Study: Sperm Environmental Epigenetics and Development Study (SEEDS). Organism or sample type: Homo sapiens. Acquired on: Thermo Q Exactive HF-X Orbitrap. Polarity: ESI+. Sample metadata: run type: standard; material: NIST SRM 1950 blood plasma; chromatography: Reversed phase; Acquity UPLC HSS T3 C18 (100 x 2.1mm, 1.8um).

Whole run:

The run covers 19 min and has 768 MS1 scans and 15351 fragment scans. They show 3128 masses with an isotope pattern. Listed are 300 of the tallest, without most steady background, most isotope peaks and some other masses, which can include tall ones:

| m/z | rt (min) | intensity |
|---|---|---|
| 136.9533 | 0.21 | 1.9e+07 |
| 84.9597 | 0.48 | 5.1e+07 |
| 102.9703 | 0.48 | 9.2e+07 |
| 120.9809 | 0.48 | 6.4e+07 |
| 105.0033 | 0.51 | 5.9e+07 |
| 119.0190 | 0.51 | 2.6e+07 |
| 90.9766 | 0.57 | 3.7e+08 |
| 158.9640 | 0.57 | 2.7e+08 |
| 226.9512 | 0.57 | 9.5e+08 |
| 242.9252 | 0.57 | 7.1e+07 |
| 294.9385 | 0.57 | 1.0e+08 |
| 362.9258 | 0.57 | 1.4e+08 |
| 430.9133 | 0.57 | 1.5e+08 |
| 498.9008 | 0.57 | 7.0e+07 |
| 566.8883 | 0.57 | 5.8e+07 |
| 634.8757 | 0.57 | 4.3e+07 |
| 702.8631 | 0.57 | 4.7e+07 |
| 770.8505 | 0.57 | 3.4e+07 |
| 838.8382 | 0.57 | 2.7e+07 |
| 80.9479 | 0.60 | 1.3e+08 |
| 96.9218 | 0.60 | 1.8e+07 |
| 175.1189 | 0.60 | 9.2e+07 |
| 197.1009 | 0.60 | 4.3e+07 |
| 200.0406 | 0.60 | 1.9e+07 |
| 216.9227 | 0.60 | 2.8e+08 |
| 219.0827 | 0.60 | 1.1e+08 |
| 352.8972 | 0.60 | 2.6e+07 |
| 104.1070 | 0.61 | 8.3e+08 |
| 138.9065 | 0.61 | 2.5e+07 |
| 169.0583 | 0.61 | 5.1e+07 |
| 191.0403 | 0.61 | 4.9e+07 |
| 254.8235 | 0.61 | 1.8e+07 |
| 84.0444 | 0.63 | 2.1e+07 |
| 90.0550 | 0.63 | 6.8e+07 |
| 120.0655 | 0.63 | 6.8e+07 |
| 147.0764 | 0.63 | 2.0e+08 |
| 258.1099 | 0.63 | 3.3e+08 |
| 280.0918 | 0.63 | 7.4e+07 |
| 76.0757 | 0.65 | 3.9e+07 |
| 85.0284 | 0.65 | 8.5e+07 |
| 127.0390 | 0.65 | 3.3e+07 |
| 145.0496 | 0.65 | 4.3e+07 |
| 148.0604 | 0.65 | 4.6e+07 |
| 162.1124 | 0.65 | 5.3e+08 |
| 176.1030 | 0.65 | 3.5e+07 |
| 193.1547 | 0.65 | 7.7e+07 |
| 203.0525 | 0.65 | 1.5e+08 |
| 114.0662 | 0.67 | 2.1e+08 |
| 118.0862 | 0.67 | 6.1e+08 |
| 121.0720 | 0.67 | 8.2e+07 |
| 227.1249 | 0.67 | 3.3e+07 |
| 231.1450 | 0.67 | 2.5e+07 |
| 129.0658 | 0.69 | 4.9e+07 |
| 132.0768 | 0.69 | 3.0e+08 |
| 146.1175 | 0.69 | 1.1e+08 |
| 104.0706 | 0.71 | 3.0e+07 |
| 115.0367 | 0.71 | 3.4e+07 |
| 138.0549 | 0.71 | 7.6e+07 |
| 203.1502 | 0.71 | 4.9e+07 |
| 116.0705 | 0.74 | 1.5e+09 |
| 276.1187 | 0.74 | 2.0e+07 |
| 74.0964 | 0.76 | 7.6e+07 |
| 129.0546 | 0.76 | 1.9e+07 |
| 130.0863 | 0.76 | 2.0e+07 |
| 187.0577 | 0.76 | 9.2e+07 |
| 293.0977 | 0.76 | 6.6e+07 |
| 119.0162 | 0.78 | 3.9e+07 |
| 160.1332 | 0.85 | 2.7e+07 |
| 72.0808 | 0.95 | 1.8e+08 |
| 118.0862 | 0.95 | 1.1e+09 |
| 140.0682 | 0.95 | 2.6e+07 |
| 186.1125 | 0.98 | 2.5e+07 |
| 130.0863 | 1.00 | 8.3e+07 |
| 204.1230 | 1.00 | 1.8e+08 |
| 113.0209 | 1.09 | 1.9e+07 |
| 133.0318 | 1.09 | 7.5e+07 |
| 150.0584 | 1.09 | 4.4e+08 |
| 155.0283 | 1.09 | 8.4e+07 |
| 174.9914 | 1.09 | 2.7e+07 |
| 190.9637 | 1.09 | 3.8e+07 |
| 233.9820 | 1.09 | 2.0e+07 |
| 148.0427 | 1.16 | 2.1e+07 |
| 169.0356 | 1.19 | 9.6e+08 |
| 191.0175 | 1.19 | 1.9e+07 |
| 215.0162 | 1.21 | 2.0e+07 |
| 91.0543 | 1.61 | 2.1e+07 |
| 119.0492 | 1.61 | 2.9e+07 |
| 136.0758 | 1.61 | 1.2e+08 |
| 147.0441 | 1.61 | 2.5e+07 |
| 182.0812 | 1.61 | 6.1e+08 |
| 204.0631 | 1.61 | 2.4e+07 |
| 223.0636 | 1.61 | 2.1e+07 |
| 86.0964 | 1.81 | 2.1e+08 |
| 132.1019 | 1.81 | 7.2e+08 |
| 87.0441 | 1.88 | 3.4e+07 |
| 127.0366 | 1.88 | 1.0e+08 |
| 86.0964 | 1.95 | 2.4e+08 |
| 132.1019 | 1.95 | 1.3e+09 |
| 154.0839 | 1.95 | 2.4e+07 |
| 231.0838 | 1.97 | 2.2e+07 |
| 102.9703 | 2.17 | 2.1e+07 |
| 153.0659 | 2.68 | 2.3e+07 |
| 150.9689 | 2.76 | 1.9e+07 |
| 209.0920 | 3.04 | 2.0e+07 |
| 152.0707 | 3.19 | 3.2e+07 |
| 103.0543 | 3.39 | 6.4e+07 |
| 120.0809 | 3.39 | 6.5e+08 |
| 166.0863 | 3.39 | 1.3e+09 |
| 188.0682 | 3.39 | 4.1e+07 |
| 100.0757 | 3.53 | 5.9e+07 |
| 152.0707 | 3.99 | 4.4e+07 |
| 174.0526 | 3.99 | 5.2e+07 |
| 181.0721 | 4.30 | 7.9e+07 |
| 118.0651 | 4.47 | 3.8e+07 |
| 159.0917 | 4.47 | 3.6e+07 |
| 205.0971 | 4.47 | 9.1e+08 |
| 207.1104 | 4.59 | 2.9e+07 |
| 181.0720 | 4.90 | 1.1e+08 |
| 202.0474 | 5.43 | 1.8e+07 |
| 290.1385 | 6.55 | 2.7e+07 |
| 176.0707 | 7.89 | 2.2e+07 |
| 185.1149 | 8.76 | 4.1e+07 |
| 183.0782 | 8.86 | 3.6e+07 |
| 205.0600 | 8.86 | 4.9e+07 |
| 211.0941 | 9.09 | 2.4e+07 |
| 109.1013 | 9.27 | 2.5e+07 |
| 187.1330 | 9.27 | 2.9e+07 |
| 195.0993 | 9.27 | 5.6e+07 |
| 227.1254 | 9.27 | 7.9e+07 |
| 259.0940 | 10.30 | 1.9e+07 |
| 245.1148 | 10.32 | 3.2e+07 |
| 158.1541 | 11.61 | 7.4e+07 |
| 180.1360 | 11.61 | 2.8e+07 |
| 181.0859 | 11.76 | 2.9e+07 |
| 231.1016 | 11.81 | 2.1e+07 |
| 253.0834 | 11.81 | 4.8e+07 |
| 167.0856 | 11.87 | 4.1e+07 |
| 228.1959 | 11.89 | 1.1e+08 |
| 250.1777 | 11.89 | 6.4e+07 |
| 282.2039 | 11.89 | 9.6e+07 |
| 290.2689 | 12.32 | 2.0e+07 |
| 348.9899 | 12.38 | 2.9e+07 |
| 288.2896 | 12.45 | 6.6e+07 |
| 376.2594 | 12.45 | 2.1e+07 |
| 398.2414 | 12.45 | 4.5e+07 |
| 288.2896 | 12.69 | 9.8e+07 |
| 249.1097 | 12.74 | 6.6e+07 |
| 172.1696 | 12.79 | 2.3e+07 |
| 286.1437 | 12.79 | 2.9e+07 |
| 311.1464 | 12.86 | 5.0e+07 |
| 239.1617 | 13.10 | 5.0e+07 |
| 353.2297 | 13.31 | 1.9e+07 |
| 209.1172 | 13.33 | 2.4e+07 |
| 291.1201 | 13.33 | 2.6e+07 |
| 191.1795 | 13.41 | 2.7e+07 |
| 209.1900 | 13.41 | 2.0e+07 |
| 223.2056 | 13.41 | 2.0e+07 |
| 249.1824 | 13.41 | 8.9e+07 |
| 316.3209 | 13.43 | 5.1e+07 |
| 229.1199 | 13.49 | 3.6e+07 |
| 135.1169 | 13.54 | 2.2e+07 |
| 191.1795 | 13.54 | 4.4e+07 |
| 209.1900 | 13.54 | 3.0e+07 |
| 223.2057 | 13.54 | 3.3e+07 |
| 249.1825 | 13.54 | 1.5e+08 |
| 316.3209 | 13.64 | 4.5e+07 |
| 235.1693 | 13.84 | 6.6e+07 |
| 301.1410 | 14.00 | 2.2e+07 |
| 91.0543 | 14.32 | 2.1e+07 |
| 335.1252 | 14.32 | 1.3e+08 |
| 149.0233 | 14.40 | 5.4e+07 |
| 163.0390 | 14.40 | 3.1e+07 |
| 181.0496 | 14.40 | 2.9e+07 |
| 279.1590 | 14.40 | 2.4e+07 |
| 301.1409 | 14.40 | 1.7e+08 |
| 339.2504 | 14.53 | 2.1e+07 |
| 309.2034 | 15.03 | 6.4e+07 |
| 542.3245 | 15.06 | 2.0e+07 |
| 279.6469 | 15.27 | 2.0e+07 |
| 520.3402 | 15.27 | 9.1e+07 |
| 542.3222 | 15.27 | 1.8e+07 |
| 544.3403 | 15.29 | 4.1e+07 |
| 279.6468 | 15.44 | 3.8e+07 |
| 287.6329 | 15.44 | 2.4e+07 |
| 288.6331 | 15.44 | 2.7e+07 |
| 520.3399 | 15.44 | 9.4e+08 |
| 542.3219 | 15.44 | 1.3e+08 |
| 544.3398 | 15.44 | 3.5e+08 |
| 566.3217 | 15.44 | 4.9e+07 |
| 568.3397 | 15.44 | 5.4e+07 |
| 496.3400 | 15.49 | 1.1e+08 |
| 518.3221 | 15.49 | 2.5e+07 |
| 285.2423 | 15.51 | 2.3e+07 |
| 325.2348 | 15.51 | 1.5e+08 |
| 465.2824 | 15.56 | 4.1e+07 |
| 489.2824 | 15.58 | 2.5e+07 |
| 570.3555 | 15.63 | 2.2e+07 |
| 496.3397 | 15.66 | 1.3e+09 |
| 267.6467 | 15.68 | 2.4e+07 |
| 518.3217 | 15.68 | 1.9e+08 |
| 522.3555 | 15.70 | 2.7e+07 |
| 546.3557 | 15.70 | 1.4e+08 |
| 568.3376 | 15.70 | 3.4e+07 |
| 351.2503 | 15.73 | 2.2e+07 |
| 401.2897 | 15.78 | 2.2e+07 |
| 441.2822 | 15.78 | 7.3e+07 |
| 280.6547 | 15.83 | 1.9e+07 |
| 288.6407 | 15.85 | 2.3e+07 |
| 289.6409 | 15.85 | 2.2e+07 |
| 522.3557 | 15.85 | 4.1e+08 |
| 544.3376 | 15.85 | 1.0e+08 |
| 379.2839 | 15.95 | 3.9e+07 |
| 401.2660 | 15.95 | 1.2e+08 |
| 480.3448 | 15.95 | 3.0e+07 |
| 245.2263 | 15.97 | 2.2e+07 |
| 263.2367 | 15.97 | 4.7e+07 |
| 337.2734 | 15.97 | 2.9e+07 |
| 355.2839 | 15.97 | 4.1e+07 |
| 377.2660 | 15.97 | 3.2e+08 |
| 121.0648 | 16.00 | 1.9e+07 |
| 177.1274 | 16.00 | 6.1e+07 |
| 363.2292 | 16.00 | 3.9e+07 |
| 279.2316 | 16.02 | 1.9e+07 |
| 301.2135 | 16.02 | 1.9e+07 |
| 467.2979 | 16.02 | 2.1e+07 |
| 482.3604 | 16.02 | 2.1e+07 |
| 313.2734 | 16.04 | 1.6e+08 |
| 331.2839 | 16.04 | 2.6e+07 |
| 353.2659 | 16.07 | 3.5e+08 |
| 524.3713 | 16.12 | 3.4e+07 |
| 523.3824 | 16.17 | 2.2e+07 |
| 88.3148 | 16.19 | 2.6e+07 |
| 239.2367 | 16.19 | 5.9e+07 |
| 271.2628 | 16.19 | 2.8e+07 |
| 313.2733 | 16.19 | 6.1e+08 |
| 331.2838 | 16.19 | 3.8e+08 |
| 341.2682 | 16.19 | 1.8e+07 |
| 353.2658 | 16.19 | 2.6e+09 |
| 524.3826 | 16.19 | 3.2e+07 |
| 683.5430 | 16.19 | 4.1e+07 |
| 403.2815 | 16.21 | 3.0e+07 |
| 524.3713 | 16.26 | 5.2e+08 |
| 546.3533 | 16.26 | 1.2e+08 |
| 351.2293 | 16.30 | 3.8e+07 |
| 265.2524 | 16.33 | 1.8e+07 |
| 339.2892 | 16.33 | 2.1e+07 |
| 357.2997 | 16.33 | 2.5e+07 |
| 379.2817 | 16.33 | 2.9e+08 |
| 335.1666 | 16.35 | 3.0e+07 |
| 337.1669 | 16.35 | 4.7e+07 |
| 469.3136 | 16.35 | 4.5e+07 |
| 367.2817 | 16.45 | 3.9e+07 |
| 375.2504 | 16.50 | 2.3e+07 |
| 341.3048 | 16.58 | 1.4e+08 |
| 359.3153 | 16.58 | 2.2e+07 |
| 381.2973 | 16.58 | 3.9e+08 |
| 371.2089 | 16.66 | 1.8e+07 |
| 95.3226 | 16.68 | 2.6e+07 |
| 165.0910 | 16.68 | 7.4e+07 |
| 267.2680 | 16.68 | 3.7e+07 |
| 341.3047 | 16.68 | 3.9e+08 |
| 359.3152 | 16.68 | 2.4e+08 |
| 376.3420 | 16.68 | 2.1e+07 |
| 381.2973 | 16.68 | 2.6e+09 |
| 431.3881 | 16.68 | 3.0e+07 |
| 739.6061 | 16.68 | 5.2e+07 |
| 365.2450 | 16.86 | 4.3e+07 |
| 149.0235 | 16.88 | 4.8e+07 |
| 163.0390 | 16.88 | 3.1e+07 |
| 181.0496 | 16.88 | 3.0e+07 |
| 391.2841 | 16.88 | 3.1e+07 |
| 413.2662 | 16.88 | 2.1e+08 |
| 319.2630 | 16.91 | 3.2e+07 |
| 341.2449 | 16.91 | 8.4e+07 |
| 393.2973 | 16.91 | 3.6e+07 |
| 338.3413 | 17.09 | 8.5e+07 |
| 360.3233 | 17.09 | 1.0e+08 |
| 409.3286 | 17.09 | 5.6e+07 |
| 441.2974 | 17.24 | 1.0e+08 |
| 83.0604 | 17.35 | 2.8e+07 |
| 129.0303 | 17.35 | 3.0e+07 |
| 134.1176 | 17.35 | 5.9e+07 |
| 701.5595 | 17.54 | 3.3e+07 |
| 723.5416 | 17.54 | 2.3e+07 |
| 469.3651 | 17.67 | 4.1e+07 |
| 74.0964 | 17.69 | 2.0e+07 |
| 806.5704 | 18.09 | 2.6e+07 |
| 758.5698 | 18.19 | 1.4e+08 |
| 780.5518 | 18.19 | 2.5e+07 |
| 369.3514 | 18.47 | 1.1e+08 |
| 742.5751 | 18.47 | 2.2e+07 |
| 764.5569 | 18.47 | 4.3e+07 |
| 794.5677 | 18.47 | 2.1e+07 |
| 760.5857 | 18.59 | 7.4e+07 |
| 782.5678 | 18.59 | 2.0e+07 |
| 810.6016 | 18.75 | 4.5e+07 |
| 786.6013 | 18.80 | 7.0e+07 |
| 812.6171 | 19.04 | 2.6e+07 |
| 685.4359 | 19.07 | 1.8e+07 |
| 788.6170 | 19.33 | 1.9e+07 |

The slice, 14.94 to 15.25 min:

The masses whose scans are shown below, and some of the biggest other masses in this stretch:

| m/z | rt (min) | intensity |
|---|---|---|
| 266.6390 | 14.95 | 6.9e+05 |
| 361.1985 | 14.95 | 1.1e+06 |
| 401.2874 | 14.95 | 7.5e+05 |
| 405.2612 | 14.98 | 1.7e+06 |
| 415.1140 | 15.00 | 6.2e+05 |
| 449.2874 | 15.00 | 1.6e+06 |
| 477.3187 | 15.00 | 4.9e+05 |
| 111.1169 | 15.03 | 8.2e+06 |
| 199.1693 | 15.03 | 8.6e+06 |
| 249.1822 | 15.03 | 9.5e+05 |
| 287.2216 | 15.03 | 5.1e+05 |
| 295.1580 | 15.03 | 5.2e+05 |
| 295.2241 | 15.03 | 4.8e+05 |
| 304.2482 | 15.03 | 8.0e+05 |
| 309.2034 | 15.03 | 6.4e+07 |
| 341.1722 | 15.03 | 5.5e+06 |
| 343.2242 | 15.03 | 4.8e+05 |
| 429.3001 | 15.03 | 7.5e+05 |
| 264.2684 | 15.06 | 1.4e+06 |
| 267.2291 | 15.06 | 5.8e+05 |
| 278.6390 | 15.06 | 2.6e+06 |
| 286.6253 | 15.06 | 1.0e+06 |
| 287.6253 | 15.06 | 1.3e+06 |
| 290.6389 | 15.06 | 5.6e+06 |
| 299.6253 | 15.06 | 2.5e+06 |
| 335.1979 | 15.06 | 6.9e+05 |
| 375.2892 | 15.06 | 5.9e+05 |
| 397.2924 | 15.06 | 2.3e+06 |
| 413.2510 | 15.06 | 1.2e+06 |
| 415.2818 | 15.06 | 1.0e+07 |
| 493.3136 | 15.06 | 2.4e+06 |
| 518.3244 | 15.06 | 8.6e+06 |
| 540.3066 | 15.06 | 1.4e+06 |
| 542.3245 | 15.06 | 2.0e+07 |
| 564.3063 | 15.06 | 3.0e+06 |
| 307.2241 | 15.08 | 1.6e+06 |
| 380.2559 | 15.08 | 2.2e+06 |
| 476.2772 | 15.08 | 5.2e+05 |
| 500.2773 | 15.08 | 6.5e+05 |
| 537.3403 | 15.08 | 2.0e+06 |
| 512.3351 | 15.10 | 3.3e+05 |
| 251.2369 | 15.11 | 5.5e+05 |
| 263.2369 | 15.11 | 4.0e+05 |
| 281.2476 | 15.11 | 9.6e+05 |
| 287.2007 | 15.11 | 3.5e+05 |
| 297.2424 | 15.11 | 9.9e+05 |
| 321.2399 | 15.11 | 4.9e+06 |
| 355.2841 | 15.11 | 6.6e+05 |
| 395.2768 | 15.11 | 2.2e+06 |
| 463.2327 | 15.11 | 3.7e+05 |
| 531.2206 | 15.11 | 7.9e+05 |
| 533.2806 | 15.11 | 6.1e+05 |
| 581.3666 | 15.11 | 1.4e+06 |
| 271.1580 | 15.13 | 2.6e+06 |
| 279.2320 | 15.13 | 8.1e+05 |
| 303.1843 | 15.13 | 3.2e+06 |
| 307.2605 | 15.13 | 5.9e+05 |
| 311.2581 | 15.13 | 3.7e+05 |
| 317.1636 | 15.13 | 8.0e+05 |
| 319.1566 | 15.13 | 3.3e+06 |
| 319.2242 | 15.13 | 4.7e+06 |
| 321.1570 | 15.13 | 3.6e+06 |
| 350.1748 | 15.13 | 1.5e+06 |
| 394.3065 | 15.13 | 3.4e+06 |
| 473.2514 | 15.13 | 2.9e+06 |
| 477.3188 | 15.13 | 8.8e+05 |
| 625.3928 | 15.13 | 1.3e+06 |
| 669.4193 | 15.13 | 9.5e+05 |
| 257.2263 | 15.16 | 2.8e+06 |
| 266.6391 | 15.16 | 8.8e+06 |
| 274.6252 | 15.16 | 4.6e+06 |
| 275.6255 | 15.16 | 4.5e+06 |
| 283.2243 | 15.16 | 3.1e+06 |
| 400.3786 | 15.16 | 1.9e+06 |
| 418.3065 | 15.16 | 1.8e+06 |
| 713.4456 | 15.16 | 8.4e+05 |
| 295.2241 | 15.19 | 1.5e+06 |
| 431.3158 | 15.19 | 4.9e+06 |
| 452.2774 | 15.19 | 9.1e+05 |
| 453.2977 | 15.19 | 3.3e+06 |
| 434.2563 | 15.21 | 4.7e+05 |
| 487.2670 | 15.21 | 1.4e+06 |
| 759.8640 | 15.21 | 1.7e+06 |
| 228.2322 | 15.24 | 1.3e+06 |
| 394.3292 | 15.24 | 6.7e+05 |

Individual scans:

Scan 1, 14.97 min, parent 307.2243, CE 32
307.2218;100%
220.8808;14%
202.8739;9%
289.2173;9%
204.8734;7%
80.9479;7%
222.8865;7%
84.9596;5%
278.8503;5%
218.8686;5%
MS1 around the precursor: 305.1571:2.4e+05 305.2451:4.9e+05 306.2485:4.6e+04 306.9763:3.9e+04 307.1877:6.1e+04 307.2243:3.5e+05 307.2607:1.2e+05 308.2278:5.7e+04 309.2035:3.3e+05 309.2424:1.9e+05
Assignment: No confident formula. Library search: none.

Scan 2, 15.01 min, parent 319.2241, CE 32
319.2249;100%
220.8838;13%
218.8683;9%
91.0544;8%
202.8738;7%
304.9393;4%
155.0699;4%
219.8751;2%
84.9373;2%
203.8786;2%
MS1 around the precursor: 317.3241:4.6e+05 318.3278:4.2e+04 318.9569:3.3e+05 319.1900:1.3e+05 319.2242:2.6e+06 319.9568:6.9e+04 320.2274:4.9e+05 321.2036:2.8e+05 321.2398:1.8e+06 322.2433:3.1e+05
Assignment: Ion formula C18H32NaO3+; adduct and structure open. Another ion of the same compound would help confirm this.

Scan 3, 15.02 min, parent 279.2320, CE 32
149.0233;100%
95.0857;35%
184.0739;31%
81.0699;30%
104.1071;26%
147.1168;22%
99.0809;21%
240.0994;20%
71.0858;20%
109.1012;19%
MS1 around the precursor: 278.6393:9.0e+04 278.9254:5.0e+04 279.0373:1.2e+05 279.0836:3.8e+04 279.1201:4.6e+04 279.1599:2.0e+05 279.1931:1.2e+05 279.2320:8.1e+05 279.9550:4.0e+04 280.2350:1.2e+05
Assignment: By mass alone: 147.1168 C11H15+, 109.1012 C8H13+, 99.0809 C6H11O+, 95.0857 C7H11+, 81.0699 C6H9+, 71.0858 C5H11+. No confident formula. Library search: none.

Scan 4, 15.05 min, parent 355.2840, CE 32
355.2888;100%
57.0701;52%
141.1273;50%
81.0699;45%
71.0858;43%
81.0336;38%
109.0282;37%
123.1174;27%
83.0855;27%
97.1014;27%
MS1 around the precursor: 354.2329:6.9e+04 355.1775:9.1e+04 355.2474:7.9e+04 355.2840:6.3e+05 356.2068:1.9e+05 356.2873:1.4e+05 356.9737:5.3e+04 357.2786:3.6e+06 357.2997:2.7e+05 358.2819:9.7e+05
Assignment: By mass alone: 141.1273 C9H17O+, 123.1174 C9H15+, 109.0282 C6H5O2+, 97.1014 C7H13+, 83.0855 C6H11+, 81.0699 C6H9+, 81.0336 C5H5O+, 71.0858 C5H11+, 57.0701 C4H9+. No confident formula. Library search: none.

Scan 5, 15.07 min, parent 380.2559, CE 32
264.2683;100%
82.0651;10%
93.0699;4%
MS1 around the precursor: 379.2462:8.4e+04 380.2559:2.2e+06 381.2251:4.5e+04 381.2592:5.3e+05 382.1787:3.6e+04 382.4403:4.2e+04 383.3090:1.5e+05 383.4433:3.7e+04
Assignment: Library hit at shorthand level: SPBP 18:1;O2 | C18H38NO5P | [M+H]+. Belongs to sphingoid base phosphate.
Fragment ions: 82.0651: C5H8N+; 93.0699: C7H9+

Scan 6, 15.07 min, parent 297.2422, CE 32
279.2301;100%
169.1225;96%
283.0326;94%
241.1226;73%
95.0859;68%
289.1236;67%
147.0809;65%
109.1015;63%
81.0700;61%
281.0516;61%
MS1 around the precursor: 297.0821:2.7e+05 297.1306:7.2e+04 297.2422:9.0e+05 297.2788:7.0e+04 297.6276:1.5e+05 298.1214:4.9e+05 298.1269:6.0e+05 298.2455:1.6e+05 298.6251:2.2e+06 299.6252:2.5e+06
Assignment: By mass alone: 169.1225 C10H17O2+, 109.1015 C8H13+, 95.0859 C7H11+, 81.0700 C6H9+. No confident formula. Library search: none.

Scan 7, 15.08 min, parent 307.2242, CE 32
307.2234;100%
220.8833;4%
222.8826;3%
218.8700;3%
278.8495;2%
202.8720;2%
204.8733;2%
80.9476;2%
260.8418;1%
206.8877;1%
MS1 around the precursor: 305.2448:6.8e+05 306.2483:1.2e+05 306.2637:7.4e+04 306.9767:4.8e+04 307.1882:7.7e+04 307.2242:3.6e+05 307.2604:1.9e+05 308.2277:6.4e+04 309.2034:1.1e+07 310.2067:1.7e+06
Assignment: Ion formula probably C17H32NaO3+. Another ion of the same compound would help confirm this.

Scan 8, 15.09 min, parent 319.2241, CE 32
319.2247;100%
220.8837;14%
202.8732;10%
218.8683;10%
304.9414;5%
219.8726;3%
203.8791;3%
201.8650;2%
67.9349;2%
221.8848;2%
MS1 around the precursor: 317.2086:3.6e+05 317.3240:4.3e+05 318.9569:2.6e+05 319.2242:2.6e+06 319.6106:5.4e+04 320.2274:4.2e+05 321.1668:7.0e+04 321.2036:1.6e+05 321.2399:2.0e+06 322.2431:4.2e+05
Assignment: Ion formula C18H32NaO3+; adduct and structure open. Another ion of the same compound would help confirm this.

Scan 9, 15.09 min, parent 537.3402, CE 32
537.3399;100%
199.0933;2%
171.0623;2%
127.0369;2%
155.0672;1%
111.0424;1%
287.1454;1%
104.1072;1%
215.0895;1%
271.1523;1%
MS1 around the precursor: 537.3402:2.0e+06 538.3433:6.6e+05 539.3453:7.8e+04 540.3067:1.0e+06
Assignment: [M+Na]+ of C28H50O8; best candidate, uncertain: CC(C)(C)CC(C)(C)c1ccc(OCCOCCOCCOCCOCCOCCOCCO)cc1. Confidence 0.62. Likely class: Benzene and substituted derivatives.
Structure candidates for C28H50O8 [M+Na]+, most likely first: CC(C)(C)CC(C)(C)c1ccc(OCCOCCOCCOCCOCCOCCOCCO)cc1 (0.62); other (0.38)
Fragment ions: 111.0424: C4H8NaO2+; 127.0369: C4H8NaO3+; 155.0672: C6H12NaO3+; 171.0623: C6H12NaO4+; 199.0933: C8H16NaO4+; 215.0895: C8H16NaO5+; 271.1523: C12H24NaO5+; 537.3399: C28H50NaO8+ (precursor)

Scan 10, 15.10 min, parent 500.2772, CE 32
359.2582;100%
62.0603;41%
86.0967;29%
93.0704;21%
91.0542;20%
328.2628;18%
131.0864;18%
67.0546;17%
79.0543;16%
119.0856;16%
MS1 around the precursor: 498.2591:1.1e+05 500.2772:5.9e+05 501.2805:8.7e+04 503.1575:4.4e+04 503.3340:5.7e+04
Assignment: [M+H]+ of LPE 20:5, C25H42NO7P (rule-based lipid annotation).
Fragment ions: 62.0603: C2H8NO+; 67.0546: C5H7+; 79.0543: C6H7+; 91.0542: C7H7+; 93.0704: C7H9+; 119.0856: C9H11+; 131.0864: C10H11+; 328.2628: C22H34NO+; 359.2582: C23H35O3+

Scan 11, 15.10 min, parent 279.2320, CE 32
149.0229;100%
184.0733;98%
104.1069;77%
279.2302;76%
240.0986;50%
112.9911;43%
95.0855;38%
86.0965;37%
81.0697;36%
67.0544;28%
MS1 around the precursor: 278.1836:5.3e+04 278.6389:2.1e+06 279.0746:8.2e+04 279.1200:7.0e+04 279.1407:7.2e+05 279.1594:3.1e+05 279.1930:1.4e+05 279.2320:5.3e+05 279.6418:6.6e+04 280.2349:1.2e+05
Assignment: By mass alone: 95.0855 C7H11+, 86.0965 C5H12N+, 81.0697 C6H9+, 67.0544 C5H7+. No confident formula. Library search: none. The spectrum may be mixed.

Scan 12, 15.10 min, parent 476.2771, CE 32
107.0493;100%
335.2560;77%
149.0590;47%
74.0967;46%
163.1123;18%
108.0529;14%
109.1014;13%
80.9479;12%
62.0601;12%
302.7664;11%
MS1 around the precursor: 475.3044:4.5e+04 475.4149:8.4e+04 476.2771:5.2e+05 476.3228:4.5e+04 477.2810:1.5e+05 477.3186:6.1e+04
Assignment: Tentatively the lipid LPE 18:3 (C23H42NO7P, [M+H]+). This scan alone may not settle the call. Confidence 0.50.
Fragment ions: 62.0601: C2H8NO+; 74.0967: C4H12N+; 107.0493: C7H7O+; 109.1014: C8H13+; 149.0590: C9H9O2+; 163.1123: C11H15O+

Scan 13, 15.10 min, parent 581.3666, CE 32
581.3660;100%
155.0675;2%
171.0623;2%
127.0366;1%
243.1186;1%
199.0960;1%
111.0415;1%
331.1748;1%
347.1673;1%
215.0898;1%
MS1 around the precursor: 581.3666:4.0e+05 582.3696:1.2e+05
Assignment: [M+Na]+ of C30H54O9; best candidate, uncertain: Anapoe-X-114, CC(C)(C)CC(C)(C)c1ccc(OCCOCCOCCOCCOCCOCCOCCOCCO)cc1. Confidence 0.64. Likely class: Benzene and substituted derivatives.
Structure candidates for C30H54O9 [M+Na]+, most likely first: Anapoe-X-114, CC(C)(C)CC(C)(C)c1ccc(OCCOCCOCCOCCOCCOCCOCCOCCO)cc1 (0.64); other (0.36)
Fragment ions: 111.0415: C4H8NaO2+; 127.0366: C4H8NaO3+; 155.0675: C6H12NaO3+; 171.0623: C6H12NaO4+; 199.0960: C10H15O4+; 215.0898: C8H16NaO5+; 331.1748: C16H27O7+; 347.1673: C14H28NaO8+; 581.3660: C30H54NaO9+ (precursor)

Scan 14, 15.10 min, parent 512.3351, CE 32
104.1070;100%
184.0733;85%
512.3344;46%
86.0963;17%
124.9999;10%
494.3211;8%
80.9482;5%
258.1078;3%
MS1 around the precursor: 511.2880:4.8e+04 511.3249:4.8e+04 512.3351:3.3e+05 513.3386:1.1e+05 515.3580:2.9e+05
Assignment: Tentatively the lipid LPC 16:0;O (C24H50NO8P, [M+H]+). Confidence 0.99.
Fragment ions: 86.0963: C5H12N+; 104.1070: C5H14NO+; 124.9999: C2H6O4P+; 184.0733: C5H15NO4P+; 512.3344: C24H51NO8P+ (precursor)

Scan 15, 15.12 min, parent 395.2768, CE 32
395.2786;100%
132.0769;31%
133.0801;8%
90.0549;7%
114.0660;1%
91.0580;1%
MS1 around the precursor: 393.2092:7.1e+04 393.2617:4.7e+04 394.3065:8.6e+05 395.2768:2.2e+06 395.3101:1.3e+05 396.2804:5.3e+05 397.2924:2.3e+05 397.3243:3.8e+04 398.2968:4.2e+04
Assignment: Ion formula probably C21H40NaO5+. Another ion of the same compound would help confirm this.

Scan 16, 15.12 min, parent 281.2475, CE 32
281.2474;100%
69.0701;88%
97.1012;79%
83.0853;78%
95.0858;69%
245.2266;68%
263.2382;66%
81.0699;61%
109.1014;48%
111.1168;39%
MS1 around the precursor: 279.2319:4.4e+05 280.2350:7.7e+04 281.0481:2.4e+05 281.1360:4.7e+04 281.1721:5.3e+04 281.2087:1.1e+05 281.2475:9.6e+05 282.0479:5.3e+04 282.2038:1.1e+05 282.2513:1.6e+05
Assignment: Ion formula C18H33O2+; adduct and structure open. Confidence 1.00. Likely class: Fatty Acyls.
Fragment ions: 69.0701: C5H9+; 81.0699: C6H9+; 83.0853: C6H11+; 95.0858: C7H11+; 97.1012: C7H13+; 109.1014: C8H13+; 111.1168: C8H15+; 245.2266: C18H29+; 281.2474: C18H33O2+ (precursor)

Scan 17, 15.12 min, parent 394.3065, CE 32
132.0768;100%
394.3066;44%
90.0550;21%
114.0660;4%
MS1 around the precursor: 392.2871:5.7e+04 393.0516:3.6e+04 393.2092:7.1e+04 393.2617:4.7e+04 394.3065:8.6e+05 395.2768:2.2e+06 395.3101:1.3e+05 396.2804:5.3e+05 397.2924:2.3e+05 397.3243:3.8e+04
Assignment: C22H40N3O3+; most likely C22H39N3O3 as [M+H]+. No structure assigned. Confidence 0.96.
Fragment ions: 90.0550: C3H8NO2+; 132.0768: C4H10N3O2+; 394.3066: C22H40N3O3+ (precursor)

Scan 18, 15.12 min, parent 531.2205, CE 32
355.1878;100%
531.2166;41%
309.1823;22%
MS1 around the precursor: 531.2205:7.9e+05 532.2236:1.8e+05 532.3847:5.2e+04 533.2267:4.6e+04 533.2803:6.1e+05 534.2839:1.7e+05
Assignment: C26H36NaO10+; most likely C26H36O10 as [M+Na]+. No structure assigned. Confidence 0.88.
Fragment ions: 309.1823: C19H26NaO2+; 355.1878: C20H28NaO4+; 531.2166: C26H36NaO10+ (precursor)

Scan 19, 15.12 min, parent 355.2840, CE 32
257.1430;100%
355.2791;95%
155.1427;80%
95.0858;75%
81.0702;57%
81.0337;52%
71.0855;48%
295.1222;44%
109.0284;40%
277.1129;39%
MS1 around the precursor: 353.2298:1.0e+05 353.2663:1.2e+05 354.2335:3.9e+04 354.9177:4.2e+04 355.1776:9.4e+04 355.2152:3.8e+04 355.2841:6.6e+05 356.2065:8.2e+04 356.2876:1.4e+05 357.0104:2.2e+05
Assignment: By mass alone: 155.1427 C10H19O+, 109.0284 C6H5O2+, 95.0858 C7H11+, 81.0702 C6H9+, 81.0337 C5H5O+, 71.0855 C5H11+. No confident formula. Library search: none.

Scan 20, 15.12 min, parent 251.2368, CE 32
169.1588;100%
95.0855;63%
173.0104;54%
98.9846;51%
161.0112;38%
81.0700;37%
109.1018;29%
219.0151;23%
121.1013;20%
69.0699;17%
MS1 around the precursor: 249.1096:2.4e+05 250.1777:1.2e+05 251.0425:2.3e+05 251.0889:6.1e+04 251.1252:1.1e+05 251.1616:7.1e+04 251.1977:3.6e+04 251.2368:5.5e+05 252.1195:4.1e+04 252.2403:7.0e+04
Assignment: By mass alone: 169.1588 C11H21O+, 121.1013 C9H13+, 109.1018 C8H13+, 95.0855 C7H11+, 81.0700 C6H9+, 69.0699 C5H9+. No confident formula. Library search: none.

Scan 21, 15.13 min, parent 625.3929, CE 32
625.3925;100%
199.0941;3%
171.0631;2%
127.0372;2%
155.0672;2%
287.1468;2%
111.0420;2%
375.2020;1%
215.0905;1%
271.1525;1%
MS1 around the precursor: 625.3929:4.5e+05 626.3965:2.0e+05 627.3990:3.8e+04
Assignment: C32H58NaO10+; most likely C32H58O10 as [M+Na]+. No structure assigned. Confidence 0.94. Likely class: Benzene and substituted derivatives.
Structure candidates for C32H58O10 [M+Na]+, most likely first: Igepal CA, CC(C)(C)CC(C)(C)c1ccc(OCCOCCOCCOCCOCCOCCOCCOCCOCCO)cc1 (0.48); CCCCCCCCc1ccccc1OCCOCCOCCOCCOCCOCCOCCOCCOCCO (0.04); other (0.48)
Fragment ions: 111.0420: C4H8NaO2+; 127.0372: C4H8NaO3+; 155.0672: C6H12NaO3+; 171.0631: C6H12NaO4+; 199.0941: C8H16NaO4+; 271.1525: C12H24NaO5+; 287.1468: C12H24NaO6+; 375.2020: C18H31O8+; 625.3925: C32H58NaO10+ (precursor)

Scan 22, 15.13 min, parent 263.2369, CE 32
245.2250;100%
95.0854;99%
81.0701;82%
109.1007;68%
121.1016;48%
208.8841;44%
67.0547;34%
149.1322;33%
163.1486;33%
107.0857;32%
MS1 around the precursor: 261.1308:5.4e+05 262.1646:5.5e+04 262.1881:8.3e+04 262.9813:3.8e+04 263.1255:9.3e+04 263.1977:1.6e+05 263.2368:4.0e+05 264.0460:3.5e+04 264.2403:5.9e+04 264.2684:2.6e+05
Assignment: By mass alone: 163.1486 C12H19+, 149.1322 C11H17+, 121.1016 C9H13+, 109.1007 C8H13+, 107.0857 C8H11+, 95.0854 C7H11+, 81.0701 C6H9+, 67.0547 C5H7+. No confident formula. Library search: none.

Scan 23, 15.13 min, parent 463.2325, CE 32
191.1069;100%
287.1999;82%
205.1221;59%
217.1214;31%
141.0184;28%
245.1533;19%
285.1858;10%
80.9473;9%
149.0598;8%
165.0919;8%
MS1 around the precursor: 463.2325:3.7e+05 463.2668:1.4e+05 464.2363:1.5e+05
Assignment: Ion formula C25H35O8+; adduct and structure open. Confidence 0.98.
Fragment ions: 141.0184: C6H5O4+; 149.0598: C9H9O2+; 165.0919: C10H13O2+; 191.1069: C12H15O2+; 205.1221: C13H17O2+; 245.1533: C16H21O2+; 285.1858: C19H25O2+; 287.1999: C19H27O2+

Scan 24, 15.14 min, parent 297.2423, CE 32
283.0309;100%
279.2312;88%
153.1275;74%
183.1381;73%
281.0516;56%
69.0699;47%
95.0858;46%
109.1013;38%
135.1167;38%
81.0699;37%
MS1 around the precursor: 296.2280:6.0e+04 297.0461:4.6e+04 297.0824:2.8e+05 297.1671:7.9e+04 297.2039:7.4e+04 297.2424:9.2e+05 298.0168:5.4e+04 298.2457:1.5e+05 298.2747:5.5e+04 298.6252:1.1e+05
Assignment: Ion formula C18H33O3+; adduct and structure open. Confidence 1.00.
Fragment ions: 69.0699: C5H9+; 81.0699: C6H9+; 95.0858: C7H11+; 109.1013: C8H13+; 135.1167: C10H15+; 153.1275: C10H17O+; 183.1381: C11H19O2+; 279.2312: C18H31O2+

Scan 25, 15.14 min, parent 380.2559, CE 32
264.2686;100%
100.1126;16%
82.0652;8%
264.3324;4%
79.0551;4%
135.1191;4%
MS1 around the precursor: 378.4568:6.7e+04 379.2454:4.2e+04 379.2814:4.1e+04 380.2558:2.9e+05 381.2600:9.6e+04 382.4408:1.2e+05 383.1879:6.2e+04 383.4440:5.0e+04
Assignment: Ion formula C18H39NO5P+; adduct and structure open. This scan alone may not settle the call. Some main peaks are unassigned, so the spectrum may be mixed.

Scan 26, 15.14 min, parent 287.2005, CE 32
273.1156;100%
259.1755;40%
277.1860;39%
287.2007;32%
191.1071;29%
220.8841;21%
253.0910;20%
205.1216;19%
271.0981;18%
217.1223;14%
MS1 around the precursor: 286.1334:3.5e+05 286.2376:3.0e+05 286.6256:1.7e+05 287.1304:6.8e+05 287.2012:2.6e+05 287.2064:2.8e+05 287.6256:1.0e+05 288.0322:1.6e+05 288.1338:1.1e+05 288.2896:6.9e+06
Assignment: Elutes with scan 23, which has this ion among its fragments, so it may be a piece formed before the scan. Going by this scan only: Ion formula probably C19H27O2+. This scan alone may not settle the call. Some main peaks are unassigned, so the spectrum may be mixed. The spectrum may be mixed.

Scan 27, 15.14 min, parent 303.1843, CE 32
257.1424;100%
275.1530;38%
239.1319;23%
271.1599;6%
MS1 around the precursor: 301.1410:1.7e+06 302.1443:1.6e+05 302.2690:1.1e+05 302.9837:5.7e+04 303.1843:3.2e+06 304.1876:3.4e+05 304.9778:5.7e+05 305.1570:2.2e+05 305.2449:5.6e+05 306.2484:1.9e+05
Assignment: Reads as metal adduct ion. Confidence 0.65.

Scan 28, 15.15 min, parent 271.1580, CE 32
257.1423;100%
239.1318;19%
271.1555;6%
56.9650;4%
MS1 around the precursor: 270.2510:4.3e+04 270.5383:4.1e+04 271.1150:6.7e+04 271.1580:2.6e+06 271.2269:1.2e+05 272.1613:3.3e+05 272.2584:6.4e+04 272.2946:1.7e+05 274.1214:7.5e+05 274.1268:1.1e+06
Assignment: Reads as calcium adduct ion (CaC13H27O3+). Confidence 0.82.

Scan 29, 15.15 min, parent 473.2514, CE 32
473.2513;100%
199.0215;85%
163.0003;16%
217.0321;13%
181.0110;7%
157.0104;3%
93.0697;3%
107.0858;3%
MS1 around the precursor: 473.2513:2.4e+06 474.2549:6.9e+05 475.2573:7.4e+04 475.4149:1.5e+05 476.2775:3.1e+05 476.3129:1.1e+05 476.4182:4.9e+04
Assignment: Tentatively CC12C=CCC1C1CCC3CC(OC4OC(C(=O)O)C(O)C(O)C4O)CCC3(C)C1CC2 or a related isomer (C25H38O7, [M+Na]+). Confidence 0.50.
Fragment ions: 163.0003: C6H4NaO4+; 181.0110: C6H6NaO5+; 199.0215: C6H8NaO6+; 217.0321: C6H10NaO7+; 473.2513: C25H38NaO7+ (precursor)

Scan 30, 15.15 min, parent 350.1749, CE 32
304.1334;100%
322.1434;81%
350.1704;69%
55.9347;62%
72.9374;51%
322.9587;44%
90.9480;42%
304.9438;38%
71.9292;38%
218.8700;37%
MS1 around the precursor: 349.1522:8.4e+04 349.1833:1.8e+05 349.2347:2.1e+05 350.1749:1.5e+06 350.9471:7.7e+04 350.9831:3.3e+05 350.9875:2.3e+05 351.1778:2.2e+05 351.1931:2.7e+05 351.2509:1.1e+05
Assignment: Reads as iron adduct ion (FeC15H34O5+). Confidence 0.83.

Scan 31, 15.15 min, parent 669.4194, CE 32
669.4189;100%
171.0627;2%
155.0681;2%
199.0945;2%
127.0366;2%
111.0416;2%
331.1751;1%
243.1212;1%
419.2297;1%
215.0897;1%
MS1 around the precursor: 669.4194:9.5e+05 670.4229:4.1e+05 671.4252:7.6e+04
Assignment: Tentatively Oxtoxynol-10, CC(C)(C)CC(C)(C)c1ccc(OCCOCCOCCOCCOCCOCCOCCOCCOCCOCCO)cc1 or a related isomer (C34H62O11, [M+Na]+). Confidence 0.50. Likely class: Benzene and substituted derivatives.
Structure candidates for C34H62O11 [M+Na]+, most likely first: Oxtoxynol-10, CC(C)(C)CC(C)(C)c1ccc(OCCOCCOCCOCCOCCOCCOCCOCCOCCOCCO)cc1 (0.37); CCOC(COCCOCCOCCOCCOCCOCCOCCOCCO)Oc1ccc(C(C)(C)CC(C)(C)C)cc1 (0.05); CC(C)(C)CC(C)(C)c1ccccc1OCCOCCOCCOCCOCCOCCOCCOCCOCCOCCO (0.03); other (0.55)
Fragment ions: 111.0416: C4H8NaO2+; 127.0366: C4H8NaO3+; 155.0681: C6H12NaO3+; 171.0627: C6H12NaO4+; 199.0945: C8H16NaO4+; 215.0897: C8H16NaO5+; 243.1212: C10H20NaO5+; 331.1751: C16H27O7+; 669.4189: C34H62NaO11+ (precursor)

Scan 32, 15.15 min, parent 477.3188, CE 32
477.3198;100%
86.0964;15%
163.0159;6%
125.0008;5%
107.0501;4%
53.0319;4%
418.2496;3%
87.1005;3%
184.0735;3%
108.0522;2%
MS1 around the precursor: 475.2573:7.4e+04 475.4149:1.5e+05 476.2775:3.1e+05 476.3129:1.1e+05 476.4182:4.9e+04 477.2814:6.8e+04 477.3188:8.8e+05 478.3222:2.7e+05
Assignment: By mass alone: 86.0964 C5H12N+. No confident formula. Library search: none.

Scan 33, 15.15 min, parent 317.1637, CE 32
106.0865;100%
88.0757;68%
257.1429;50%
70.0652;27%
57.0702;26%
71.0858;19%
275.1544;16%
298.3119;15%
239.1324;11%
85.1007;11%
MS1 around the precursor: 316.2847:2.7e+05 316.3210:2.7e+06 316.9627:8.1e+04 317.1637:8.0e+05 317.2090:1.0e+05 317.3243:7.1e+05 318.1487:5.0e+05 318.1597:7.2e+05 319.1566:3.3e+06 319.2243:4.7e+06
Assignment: Mass differences fit C2H4O2 to 257.1429. By mass alone: 106.0865 C4H12NO2+, 88.0757 C4H10NO+, 85.1007 C6H13+, 71.0858 C5H11+, 70.0652 C4H8N+, 57.0702 C4H9+. Candidate ion formulas, none certain: C13H25N4O3S+, score 0.14. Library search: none. The spectrum may be mixed.

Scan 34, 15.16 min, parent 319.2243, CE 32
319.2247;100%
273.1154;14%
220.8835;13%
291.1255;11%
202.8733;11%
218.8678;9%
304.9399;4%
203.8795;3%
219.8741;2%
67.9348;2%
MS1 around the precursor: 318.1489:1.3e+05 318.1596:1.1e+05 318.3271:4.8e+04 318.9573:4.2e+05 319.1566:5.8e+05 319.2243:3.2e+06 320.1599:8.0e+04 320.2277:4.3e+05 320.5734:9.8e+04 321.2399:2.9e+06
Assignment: Appears at about the same time as scan 24, and together they fit one molecule, C18H32O3, as [M+H]+ there and [M+Na]+ here. That would make the ion C18H32NaO3+.

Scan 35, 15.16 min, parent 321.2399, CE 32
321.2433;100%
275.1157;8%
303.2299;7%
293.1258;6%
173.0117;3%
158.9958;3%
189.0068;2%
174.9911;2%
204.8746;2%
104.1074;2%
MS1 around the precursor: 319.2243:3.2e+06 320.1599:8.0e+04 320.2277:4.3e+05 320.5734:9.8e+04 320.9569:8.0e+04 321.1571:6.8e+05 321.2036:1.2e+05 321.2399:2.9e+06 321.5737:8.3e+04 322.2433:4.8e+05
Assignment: Mass differences fit H2O to 303.2299. By mass alone: 104.1074 C5H14NO+. No confident formula. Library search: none.

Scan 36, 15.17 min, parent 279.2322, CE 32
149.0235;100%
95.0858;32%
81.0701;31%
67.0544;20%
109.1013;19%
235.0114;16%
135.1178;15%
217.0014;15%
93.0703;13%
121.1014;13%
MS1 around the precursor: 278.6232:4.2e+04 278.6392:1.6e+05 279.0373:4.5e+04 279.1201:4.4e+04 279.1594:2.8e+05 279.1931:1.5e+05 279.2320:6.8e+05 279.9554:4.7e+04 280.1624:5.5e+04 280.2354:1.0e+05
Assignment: By mass alone: 121.1014 C9H13+, 109.1013 C8H13+, 95.0858 C7H11+, 93.0703 C7H9+, 81.0701 C6H9+, 67.0544 C5H7+. No confident formula. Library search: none. The spectrum may be mixed.

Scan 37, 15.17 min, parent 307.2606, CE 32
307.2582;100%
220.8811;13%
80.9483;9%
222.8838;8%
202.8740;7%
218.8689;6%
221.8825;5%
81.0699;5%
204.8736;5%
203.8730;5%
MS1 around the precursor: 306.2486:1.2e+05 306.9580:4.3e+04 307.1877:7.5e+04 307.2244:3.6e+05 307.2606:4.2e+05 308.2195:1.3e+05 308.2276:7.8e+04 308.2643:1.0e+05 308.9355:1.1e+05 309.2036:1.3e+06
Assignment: By mass alone: 81.0699 C6H9+. No confident formula. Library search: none. The spectrum may be mixed.

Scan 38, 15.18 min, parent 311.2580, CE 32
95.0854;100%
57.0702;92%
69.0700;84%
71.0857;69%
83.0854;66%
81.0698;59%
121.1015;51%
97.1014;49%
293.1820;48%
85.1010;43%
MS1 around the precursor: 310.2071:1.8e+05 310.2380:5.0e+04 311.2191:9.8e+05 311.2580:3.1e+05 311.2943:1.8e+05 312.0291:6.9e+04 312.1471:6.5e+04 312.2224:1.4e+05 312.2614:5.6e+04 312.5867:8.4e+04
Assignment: By mass alone: 121.1015 C9H13+, 97.1014 C7H13+, 95.0854 C7H11+, 85.1010 C6H13+, 83.0854 C6H11+, 81.0698 C6H9+, 71.0857 C5H11+, 69.0700 C5H9+, 57.0702 C4H9+. No confident formula. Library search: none. The spectrum may be mixed.

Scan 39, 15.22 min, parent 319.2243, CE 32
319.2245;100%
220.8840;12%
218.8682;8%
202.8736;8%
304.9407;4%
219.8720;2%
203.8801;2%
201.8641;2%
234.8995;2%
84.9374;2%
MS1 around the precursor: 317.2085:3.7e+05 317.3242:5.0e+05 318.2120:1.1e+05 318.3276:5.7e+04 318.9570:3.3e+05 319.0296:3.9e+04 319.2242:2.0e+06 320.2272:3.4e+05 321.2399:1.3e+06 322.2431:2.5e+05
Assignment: Appears at about the same time as scan 24, and the two masses fit one molecule, C18H32O3, as [M+H]+ there and [M+Na]+ here. The ion is then C18H32NaO3+.

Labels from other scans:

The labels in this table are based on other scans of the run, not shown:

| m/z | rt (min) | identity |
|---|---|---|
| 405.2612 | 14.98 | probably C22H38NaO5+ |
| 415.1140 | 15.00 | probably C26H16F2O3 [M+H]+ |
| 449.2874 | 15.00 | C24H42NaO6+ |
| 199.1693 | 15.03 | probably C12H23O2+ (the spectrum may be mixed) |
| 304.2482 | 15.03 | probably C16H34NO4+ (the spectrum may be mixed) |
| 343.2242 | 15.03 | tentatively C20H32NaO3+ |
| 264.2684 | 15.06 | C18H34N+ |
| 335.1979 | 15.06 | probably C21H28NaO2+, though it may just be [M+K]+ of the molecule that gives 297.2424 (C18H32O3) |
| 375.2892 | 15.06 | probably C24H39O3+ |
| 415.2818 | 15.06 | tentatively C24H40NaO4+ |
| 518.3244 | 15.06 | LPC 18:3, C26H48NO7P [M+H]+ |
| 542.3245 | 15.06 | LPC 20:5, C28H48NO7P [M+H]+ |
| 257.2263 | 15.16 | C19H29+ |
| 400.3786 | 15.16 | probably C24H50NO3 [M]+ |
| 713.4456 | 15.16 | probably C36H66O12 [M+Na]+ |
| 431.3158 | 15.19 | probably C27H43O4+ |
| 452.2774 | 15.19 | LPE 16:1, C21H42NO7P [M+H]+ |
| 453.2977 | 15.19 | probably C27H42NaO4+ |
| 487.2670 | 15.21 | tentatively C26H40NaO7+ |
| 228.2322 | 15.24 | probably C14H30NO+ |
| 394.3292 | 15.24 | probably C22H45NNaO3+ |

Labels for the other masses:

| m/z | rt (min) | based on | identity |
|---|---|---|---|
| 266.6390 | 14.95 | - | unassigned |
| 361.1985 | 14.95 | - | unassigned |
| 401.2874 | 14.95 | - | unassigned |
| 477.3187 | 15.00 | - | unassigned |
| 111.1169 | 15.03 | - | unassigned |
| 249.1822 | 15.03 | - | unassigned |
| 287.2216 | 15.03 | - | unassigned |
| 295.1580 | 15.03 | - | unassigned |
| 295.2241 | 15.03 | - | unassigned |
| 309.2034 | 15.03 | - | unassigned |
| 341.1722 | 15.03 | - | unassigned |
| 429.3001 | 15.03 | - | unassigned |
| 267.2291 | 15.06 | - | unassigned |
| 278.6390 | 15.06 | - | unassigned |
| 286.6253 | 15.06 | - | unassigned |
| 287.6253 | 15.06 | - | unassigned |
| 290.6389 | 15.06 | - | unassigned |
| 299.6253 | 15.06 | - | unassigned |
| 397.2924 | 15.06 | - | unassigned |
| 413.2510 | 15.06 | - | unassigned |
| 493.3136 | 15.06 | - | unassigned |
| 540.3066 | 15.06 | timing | probably [M+Na]+ of the molecule that gives 518.3244 (LPC 18:3) |
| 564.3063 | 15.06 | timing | probably [M+Na]+ of the molecule that gives 542.3245 (LPC 20:5) |
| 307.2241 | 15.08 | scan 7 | tentatively C17H32NaO3+ |
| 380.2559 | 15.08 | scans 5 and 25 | putatively SPBP 18:1;O2, C18H38NO5P [M+H]+ |
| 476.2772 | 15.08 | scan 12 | tentatively LPE 18:3, C23H42NO7P [M+H]+ |
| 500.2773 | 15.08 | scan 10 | LPE 20:5, C25H42NO7P [M+H]+ |
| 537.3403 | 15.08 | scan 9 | tentatively CC(C)(C)CC(C)(C)c1ccc(OCCOCCOCCOCCOCCOCCOCCO)cc1, C28H50O8 [M+Na]+, usually a lab contaminant |
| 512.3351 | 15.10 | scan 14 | tentatively LPC 16:0;O, C24H50NO8P [M+H]+ |
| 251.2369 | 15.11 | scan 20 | unassigned |
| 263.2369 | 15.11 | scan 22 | unassigned |
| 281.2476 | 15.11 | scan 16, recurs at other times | C18H33O2+ (perhaps background, or a peak's tail) |
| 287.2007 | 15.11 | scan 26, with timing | C19H27O2+, probably an in-source fragment of the molecule that gives 463.2327 (C25H35O8+) |
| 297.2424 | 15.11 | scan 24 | C18H33O3+, which with 319.2242 fits [M+H]+ of C18H32O3 |
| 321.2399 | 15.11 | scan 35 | unassigned |
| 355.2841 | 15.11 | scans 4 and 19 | unassigned |
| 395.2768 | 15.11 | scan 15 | tentatively C21H40NaO5+ |
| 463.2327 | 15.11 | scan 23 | C25H35O8+ |
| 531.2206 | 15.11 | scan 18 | probably C26H36O10 [M+Na]+ |
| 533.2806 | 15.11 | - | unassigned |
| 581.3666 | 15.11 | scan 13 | tentatively Anapoe-X-114, C30H54O9 [M+Na]+, usually a lab contaminant |
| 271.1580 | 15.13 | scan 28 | probably a calcium adduct ion |
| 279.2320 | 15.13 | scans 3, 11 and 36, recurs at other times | unassigned (perhaps background, or a peak's tail) |
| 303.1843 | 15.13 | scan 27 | probably a metal adduct ion |
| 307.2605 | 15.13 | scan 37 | unassigned |
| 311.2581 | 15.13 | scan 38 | unassigned |
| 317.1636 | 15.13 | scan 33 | unassigned |
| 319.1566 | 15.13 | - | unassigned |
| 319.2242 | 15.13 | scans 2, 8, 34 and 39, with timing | probably [M+Na]+ of the molecule that gives 297.2424 (C18H32O3) |
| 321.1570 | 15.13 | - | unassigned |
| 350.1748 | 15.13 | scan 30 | probably an iron adduct ion |
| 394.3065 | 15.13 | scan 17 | probably C22H39N3O3 [M+H]+ |
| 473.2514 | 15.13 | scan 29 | tentatively CC12C=CCC1C1CCC3CC(OC4OC(C(=O)O)C(O)C(O)C4O)CCC3(C)C1CC2 or an isomer, C25H38O7 [M+Na]+ |
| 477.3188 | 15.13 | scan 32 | unassigned |
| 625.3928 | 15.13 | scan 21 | probably C32H58O10 [M+Na]+ |
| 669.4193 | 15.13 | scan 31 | tentatively Oxtoxynol-10 or an isomer, C34H62O11 [M+Na]+, usually a lab contaminant |
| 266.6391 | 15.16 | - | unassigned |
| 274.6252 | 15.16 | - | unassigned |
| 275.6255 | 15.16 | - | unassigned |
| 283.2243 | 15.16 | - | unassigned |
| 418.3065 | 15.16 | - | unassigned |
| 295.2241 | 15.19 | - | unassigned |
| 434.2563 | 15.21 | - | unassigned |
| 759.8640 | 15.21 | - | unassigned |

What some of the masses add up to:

- At 15.06 min, 2 masses probably come from one molecule, LPC 20:5 (C28H48NO7P): 542.3245 [M+H]+ and 564.3063 [M+Na]+.
- At 15.06 min, 2 masses probably come from one molecule, LPC 18:3 (C26H48NO7P): 518.3244 [M+H]+ and 540.3066 [M+Na]+.
- At 15.11 min, 2 masses probably come from one molecule, C18H32O3: 297.2424 [M+H]+ and 319.2242 [M+Na]+.